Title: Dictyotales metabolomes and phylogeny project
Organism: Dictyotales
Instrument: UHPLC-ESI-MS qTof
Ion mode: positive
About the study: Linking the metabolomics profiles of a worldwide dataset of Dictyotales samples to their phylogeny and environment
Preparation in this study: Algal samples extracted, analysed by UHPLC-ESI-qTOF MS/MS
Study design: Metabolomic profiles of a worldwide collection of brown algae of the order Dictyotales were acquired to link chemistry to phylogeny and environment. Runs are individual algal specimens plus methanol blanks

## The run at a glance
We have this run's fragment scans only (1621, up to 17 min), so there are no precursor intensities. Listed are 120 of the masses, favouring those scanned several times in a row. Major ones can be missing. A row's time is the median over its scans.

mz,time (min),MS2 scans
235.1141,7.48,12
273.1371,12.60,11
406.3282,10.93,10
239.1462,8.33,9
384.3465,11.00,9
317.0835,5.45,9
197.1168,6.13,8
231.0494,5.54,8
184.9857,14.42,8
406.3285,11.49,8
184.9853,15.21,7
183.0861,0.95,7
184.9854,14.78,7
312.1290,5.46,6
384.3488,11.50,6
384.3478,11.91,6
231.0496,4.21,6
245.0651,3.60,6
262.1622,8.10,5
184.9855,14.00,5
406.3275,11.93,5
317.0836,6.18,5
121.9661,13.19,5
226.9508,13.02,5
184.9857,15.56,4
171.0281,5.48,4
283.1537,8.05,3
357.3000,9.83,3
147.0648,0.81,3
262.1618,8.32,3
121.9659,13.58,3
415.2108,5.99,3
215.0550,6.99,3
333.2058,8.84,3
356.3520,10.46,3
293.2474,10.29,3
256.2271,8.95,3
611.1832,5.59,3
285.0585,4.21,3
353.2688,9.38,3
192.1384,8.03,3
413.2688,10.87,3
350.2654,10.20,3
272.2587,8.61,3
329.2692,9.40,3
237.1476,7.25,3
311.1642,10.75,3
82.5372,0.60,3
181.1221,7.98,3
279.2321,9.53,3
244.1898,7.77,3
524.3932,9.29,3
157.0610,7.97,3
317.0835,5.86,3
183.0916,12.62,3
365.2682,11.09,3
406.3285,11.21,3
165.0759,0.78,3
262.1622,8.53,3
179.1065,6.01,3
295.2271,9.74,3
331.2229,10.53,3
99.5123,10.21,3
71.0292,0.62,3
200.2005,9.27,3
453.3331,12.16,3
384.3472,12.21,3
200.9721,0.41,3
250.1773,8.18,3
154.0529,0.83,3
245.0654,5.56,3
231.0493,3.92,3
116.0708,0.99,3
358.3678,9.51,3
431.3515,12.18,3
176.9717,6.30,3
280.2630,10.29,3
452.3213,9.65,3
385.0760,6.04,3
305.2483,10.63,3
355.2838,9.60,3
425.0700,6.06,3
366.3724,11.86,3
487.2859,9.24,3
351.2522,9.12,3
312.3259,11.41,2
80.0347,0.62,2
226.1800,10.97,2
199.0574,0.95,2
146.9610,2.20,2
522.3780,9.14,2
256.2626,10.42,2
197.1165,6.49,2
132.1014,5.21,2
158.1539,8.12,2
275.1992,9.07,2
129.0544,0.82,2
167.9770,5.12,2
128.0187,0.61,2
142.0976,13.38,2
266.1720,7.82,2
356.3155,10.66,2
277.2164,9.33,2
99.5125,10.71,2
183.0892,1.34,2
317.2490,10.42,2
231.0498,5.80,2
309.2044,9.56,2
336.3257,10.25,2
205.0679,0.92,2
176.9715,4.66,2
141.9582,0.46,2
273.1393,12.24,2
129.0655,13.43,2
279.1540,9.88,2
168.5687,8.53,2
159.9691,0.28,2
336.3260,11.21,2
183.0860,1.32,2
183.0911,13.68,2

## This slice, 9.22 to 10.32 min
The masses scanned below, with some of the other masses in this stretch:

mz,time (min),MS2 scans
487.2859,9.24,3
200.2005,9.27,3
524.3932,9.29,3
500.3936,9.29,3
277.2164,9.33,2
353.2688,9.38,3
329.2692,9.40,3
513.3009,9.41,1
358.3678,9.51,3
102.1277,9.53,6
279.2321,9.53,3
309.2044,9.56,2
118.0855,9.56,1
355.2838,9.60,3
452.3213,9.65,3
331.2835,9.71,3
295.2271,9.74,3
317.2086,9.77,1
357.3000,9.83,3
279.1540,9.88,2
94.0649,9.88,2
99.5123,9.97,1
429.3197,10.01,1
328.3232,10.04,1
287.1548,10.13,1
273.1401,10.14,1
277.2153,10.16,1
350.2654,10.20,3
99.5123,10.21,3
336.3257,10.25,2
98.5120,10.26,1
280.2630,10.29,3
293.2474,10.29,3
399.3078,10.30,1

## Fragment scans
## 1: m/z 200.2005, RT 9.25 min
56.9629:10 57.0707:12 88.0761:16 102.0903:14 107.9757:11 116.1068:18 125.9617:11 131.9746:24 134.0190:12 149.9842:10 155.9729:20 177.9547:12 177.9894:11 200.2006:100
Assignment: Likely formula C12H25NO ([M+H]+, ion C12H26NO+).

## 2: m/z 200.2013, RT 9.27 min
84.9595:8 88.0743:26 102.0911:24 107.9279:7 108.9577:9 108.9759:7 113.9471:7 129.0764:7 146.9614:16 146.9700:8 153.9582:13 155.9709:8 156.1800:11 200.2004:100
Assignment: Ion formula C12H26NO+; adduct and structure open. This scan alone may not settle the call.

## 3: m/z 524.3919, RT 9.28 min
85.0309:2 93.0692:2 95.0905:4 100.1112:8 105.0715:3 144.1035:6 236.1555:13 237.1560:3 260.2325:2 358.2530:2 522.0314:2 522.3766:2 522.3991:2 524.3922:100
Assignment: Best ion formula, uncertain: C30H54NO6+. This scan alone may not settle the call.

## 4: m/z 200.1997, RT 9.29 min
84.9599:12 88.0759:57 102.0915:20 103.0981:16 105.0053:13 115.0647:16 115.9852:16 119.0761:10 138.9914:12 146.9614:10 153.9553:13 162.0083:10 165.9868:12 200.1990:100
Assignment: Fragments with one fitting formula: 102.0915 C5H12NO+, 88.0759 C4H10NO+. No confident formula. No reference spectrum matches.

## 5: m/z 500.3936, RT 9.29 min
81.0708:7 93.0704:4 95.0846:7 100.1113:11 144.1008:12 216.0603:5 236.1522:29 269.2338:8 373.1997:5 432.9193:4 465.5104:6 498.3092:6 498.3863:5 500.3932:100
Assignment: Best ion formula, uncertain: C28H54NO6+.

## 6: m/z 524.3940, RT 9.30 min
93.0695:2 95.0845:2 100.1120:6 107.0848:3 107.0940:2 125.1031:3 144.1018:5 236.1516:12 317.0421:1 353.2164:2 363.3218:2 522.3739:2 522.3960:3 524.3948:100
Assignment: Best ion formula, uncertain: C30H54NO6+.

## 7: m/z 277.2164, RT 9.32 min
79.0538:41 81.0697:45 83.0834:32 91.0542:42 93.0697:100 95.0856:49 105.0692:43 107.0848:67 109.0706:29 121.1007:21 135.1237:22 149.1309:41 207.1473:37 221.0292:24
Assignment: Ion formula C18H29O2+; adduct and structure open.

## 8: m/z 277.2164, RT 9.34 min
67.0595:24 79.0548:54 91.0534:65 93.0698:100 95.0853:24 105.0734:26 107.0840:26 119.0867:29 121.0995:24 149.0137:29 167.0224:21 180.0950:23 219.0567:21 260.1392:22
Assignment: Ion formula C18H29O2+; adduct and structure open. Some main peaks are unassigned, so the spectrum may be mixed.

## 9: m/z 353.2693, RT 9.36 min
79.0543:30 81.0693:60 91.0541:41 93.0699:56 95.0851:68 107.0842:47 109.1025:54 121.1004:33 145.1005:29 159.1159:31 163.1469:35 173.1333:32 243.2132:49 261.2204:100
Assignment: A weak lead: MG 18:3, C21H36O4, [M+H]+. (p = 0.55).
Assigned peaks: m/z 79.0543 C6H7+ | m/z 81.0693 C6H9+ | m/z 91.0541 C7H7+ | m/z 93.0699 C7H9+ | m/z 95.0851 C7H11+ | m/z 121.1004 C9H13+ | m/z 145.1005 C11H13+ | m/z 159.1159 C12H15+ | m/z 173.1333 C13H17+ | m/z 261.2204 C18H29O+ (loss of C3H8O3)

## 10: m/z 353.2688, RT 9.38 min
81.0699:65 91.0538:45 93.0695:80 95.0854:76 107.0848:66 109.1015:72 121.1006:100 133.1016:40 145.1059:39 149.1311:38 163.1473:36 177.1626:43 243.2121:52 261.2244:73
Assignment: A weak lead: MG 18:3, C21H36O4, [M+H]+. (p = 0.56).
Assigned peaks: m/z 81.0699 C6H9+ | m/z 91.0538 C7H7+ | m/z 93.0695 C7H9+ | m/z 95.0854 C7H11+ | m/z 107.0848 C8H11+ | m/z 109.1015 C8H13+ | m/z 121.1006 C9H13+ | m/z 133.1016 C10H13+ | m/z 163.1473 C12H19+ | m/z 243.2121 C18H27+

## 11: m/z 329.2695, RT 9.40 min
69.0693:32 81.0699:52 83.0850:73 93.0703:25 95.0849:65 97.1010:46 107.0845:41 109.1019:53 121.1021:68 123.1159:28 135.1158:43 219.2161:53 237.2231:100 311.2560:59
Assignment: Ion formula C19H37O4+; adduct and structure open. (p = 1.00). Class: Glycerolipids.
Assigned peaks: m/z 69.0693 C5H9+ | m/z 81.0699 C6H9+ | m/z 83.0850 C6H11+ | m/z 93.0703 C7H9+ | m/z 95.0849 C7H11+ | m/z 97.1010 C7H13+ | m/z 109.1019 C8H13+ | m/z 121.1021 C9H13+ | m/z 123.1159 C9H15+ | m/z 135.1158 C10H15+

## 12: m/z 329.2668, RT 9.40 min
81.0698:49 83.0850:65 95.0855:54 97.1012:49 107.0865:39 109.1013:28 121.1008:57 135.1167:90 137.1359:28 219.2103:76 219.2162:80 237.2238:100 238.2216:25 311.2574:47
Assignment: Ion formula C19H37O4+; adduct and structure open. (p = 1.00). Class: Glycerolipids.
Assigned peaks: m/z 81.0698 C6H9+ | m/z 83.0850 C6H11+ | m/z 95.0855 C7H11+ | m/z 97.1012 C7H13+ | m/z 109.1013 C8H13+ | m/z 121.1008 C9H13+ | m/z 135.1167 C10H15+ | m/z 219.2103 C16H27+ | m/z 311.2574 C19H35O3+ (loss of H2O)

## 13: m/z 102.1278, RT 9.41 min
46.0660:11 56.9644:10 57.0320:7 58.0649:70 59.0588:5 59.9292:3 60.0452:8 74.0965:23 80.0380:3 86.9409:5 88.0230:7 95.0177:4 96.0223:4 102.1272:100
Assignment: [M+H]+ of C6H15N; best candidate, uncertain: Triethylamine, CCN(CC)CC. This scan alone may not settle the call. (p = 0.61).
Chance of each structure for C6H15N [M+H]+: Triethylamine, CCN(CC)CC 61% | something else 39%
Assigned peaks: m/z 46.0660 C2H8N+ (loss of C4H8) | m/z 58.0649 C3H8N+ (loss of C3H8) | m/z 74.0965 C4H12N+ (loss of C2H4) | m/z 102.1272 C6H16N+ (precursor)

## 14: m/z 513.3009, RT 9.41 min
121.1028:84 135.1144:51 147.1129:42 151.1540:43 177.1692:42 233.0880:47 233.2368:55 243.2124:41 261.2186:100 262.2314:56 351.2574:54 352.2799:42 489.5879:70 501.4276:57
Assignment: Fragments with one fitting formula: 147.1129 C6H15N2O2+. No confident formula. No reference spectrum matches.

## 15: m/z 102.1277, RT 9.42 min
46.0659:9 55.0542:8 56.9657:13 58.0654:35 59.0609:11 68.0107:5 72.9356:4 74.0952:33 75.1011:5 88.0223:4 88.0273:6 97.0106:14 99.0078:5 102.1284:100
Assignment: [M+H]+ of C6H15N; best candidate, uncertain: Triethylamine, CCN(CC)CC.

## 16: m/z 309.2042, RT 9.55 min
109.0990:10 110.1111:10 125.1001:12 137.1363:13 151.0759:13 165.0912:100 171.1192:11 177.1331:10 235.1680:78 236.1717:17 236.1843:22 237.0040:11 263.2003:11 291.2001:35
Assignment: Best ion formula, uncertain: C18H29O4+. This scan alone may not settle the call. (p = 0.85).
Assigned peaks: m/z 151.0759 C9H11O2+ | m/z 165.0912 C10H13O2+ | m/z 235.1680 C15H23O2+ (loss of C3H6O2) | m/z 263.2003 C17H27O2+ (loss of CH2O2)

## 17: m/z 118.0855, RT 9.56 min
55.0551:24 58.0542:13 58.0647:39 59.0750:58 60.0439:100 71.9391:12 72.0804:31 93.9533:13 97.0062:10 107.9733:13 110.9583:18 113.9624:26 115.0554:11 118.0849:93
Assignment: Best ion formula, uncertain: C5H12NO2+. (p = 0.76).
Assigned peaks: m/z 55.0551 C4H7+ (loss of CH5NO2) | m/z 58.0647 C3H8N+ (loss of C2H4O2) | m/z 60.0439 C2H6NO+ (loss of C3H6O) | m/z 72.0804 C4H10N+ (loss of CH2O2) | m/z 118.0849 C5H12NO2+ (precursor)

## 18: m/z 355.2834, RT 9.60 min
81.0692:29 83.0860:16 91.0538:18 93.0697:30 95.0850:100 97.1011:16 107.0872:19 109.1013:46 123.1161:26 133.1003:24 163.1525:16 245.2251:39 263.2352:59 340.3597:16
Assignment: Likely formula C21H38O4 ([M+H]+, ion C21H39O4+). (p = 0.94).
Assigned peaks: m/z 81.0692 C6H9+ | m/z 83.0860 C6H11+ | m/z 91.0538 C7H7+ | m/z 93.0697 C7H9+ | m/z 95.0850 C7H11+ | m/z 97.1011 C7H13+ | m/z 109.1013 C8H13+ | m/z 123.1161 C9H15+ | m/z 133.1003 C10H13+ | m/z 245.2251 C18H29+

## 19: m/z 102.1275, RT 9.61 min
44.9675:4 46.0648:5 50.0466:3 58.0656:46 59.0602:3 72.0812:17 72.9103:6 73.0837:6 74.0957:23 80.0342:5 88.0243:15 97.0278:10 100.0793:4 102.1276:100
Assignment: [M+H]+ of C6H15N; best candidate, uncertain: Triethylamine, CCN(CC)CC. (p = 0.62).
Chance of each structure for C6H15N [M+H]+: Triethylamine, CCN(CC)CC 62% | something else 38%
Assigned peaks: m/z 46.0648 C2H8N+ (loss of C4H8) | m/z 58.0656 C3H8N+ (loss of C3H8) | m/z 72.0812 C4H10N+ (loss of C2H6) | m/z 74.0957 C4H12N+ (loss of C2H4) | m/z 102.1276 C6H16N+ (precursor)

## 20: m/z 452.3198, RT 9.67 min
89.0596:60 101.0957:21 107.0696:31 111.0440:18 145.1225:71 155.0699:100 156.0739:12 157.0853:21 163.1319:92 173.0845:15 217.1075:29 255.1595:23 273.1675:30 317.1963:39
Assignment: [M+NH4]+ of C22H42O8; best candidate, uncertain: Bis[2-(2-butoxyethoxy)ethyl] hexandioate, CCCCOCCOCCOC(=O)CCCCC(=O)OCCOCCOCCCC. (p = 0.56).
Chance of each structure for C22H42O8 [M+NH4]+: Bis[2-(2-butoxyethoxy)ethyl] hexandioate, CCCCOCCOCCOC(=O)CCCCC(=O)OCCOCCOCCCC 56% | bis[2-(2-butoxyethoxy)ethyl] 2-propylpropanedioate, CCCCOCCOCCOC(=O)C(CCC)C(=O)OCCOCCOCCCC 3% | something else 41%
Assigned peaks: m/z 89.0596 C4H9O2+ | m/z 101.0957 C6H13O+ | m/z 107.0696 C4H11O3+ | m/z 111.0440 C6H7O2+ | m/z 145.1225 C8H17O2+ | m/z 155.0699 C8H11O3+ | m/z 157.0853 C8H13O3+ | m/z 163.1319 C8H19O3+ | m/z 173.0845 C11H11NO+• | m/z 217.1075 C10H17O5+

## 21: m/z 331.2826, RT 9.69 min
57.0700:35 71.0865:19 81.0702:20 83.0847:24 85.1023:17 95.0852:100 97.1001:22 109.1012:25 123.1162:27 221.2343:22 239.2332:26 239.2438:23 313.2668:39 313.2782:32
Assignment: A weak lead: MG 16:0, C19H38O4, [M+H]+. (p = 0.58).
Assigned peaks: m/z 57.0700 C4H9+ | m/z 71.0865 C5H11+ | m/z 81.0702 C6H9+ | m/z 83.0847 C6H11+ | m/z 95.0852 C7H11+ | m/z 109.1012 C8H13+ | m/z 123.1162 C9H15+

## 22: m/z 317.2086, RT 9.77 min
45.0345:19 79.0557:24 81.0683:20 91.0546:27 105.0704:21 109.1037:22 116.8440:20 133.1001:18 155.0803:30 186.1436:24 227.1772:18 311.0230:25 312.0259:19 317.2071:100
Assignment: Best ion formula, uncertain: C18H30NaO3+.

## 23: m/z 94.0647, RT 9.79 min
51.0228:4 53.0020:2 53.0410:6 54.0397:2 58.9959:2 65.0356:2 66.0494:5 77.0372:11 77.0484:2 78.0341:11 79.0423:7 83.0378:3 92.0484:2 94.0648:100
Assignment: Ion formula C6H8N+; adduct and structure open.

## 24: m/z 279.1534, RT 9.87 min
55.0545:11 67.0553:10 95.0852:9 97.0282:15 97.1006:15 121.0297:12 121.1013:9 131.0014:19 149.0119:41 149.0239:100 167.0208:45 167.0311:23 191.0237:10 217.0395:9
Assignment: Fragments with one fitting formula: 121.1013 C9H13+, 97.1006 C7H13+, 95.0852 C7H11+, 55.0545 C4H7+. No confident formula. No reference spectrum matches.

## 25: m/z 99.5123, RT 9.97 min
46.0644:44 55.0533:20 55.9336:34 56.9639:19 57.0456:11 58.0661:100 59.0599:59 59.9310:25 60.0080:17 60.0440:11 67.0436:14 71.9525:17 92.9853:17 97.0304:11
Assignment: No confident formula. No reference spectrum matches.

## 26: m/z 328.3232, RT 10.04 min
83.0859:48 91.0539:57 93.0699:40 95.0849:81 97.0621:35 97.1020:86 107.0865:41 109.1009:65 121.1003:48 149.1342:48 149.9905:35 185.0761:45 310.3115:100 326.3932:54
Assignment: Fragments with one fitting formula: 121.1003 C9H13+, 109.1009 C8H13+, 97.1020 C7H13+, 95.0849 C7H11+, 93.0699 C7H9+, 91.0539 C7H7+, 83.0859 C6H11+. Commonly read as 91.0539 (benzyl or tropylium), though other structures fit. No confident formula. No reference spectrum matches.

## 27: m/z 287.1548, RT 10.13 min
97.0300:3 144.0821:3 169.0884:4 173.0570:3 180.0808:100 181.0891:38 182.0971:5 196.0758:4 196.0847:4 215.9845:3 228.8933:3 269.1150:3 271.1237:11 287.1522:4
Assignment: Best ion formula, uncertain: C20H19N2+. (p = 0.72).
Assigned peaks: m/z 180.0808 C13H10N+ | m/z 181.0891 C13H11N+• | m/z 182.0971 C13H12N+ | m/z 271.1237 C19H15N2+ (loss of CH4) | m/z 287.1522 C20H19N2+ (precursor)

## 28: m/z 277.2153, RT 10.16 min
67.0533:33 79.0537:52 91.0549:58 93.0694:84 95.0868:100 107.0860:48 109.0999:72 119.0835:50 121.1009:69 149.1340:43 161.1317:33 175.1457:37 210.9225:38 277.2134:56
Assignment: Fragments with one fitting formula: 161.1317 C12H17+, 121.1009 C9H13+, 107.0860 C8H11+, 93.0694 C7H9+, 91.0549 C7H7+, 79.0537 C6H7+, 67.0533 C5H7+. Commonly read as 91.0549 (benzyl or tropylium), though other structures fit. No confident formula. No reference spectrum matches.

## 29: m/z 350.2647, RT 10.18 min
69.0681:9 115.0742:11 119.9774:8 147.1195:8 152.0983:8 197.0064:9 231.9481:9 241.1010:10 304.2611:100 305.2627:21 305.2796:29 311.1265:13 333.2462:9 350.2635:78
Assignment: Neutral losses: CH2O2 to 304.2611. No confident formula. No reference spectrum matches.

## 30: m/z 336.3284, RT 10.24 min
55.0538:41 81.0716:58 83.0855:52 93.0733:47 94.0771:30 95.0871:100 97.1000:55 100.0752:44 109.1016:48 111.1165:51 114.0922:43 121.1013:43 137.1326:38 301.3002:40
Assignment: Fragments with one fitting formula: 121.1013 C9H13+, 114.0922 C6H12NO+, 111.1165 C8H15+, 109.1016 C8H13+, 83.0855 C6H11+, 55.0538 C4H7+. No confident formula. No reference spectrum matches.

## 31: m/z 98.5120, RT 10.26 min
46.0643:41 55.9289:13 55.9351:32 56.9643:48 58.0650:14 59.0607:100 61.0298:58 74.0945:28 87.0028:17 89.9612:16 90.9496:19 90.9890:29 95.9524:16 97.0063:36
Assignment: No confident formula. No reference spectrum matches.

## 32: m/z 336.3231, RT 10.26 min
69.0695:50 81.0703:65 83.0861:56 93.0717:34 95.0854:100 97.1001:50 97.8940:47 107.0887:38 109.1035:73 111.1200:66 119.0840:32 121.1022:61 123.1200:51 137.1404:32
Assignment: Fragments with one fitting formula: 95.0854 C7H11+, 83.0861 C6H11+, 81.0703 C6H9+, 69.0695 C5H9+. No confident formula. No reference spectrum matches.

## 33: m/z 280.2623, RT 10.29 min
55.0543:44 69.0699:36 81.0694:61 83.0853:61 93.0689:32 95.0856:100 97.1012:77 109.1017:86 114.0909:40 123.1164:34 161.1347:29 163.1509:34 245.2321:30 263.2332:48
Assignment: A weak lead: FA 18:2 amide, C18H33NO, [M+H]+. (p = 0.64).
Assigned peaks: m/z 55.0543 C4H7+ | m/z 69.0699 C5H9+ | m/z 81.0694 C6H9+ | m/z 83.0853 C6H11+ | m/z 93.0689 C7H9+ | m/z 95.0856 C7H11+ | m/z 97.1012 C7H13+ | m/z 109.1017 C8H13+ | m/z 114.0909 C6H12NO+ | m/z 123.1164 C9H15+

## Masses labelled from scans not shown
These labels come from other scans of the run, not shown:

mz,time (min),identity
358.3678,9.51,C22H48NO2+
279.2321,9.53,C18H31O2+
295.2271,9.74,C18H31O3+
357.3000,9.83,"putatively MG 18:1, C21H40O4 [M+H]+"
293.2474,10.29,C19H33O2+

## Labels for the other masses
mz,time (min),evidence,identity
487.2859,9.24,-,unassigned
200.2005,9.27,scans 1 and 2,probably C12H25NO [M+H]+
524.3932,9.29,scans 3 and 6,tentatively C30H54NO6+
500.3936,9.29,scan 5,tentatively C28H54NO6+
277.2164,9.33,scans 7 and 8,probably C18H29O2+
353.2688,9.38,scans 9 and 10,"tentatively MG 18:3, C21H36O4 [M+H]+"
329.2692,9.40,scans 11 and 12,C19H37O4+
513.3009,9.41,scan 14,unassigned
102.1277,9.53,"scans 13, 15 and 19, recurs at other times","tentatively Triethylamine, C6H15N [M+H]+, usually a lab contaminant (perhaps background, or a peak's tail)"
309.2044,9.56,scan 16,tentatively C18H29O4+
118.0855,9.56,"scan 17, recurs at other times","tentatively C5H12NO2+ (perhaps background, or a peak's tail)"
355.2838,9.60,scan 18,probably C21H38O4 [M+H]+
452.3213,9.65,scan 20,"tentatively Bis[2-(2-butoxyethoxy)ethyl] hexandioate, C22H42O8 [M+NH4]+, usually a lab contaminant"
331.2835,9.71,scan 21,"tentatively MG 16:0, C19H38O4 [M+H]+"
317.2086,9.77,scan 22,tentatively C18H30NaO3+
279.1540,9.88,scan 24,unassigned
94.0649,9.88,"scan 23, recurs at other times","probably C6H8N+ (perhaps background, or a peak's tail)"
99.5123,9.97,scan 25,unassigned
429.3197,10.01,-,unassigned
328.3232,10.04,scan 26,unassigned
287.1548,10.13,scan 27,tentatively C20H19N2+
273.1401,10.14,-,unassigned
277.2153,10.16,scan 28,unassigned
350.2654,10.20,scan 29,unassigned
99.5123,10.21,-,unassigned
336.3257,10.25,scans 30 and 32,unassigned
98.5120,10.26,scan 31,unassigned
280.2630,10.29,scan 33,"tentatively FA 18:2 amide, C18H33NO [M+H]+"
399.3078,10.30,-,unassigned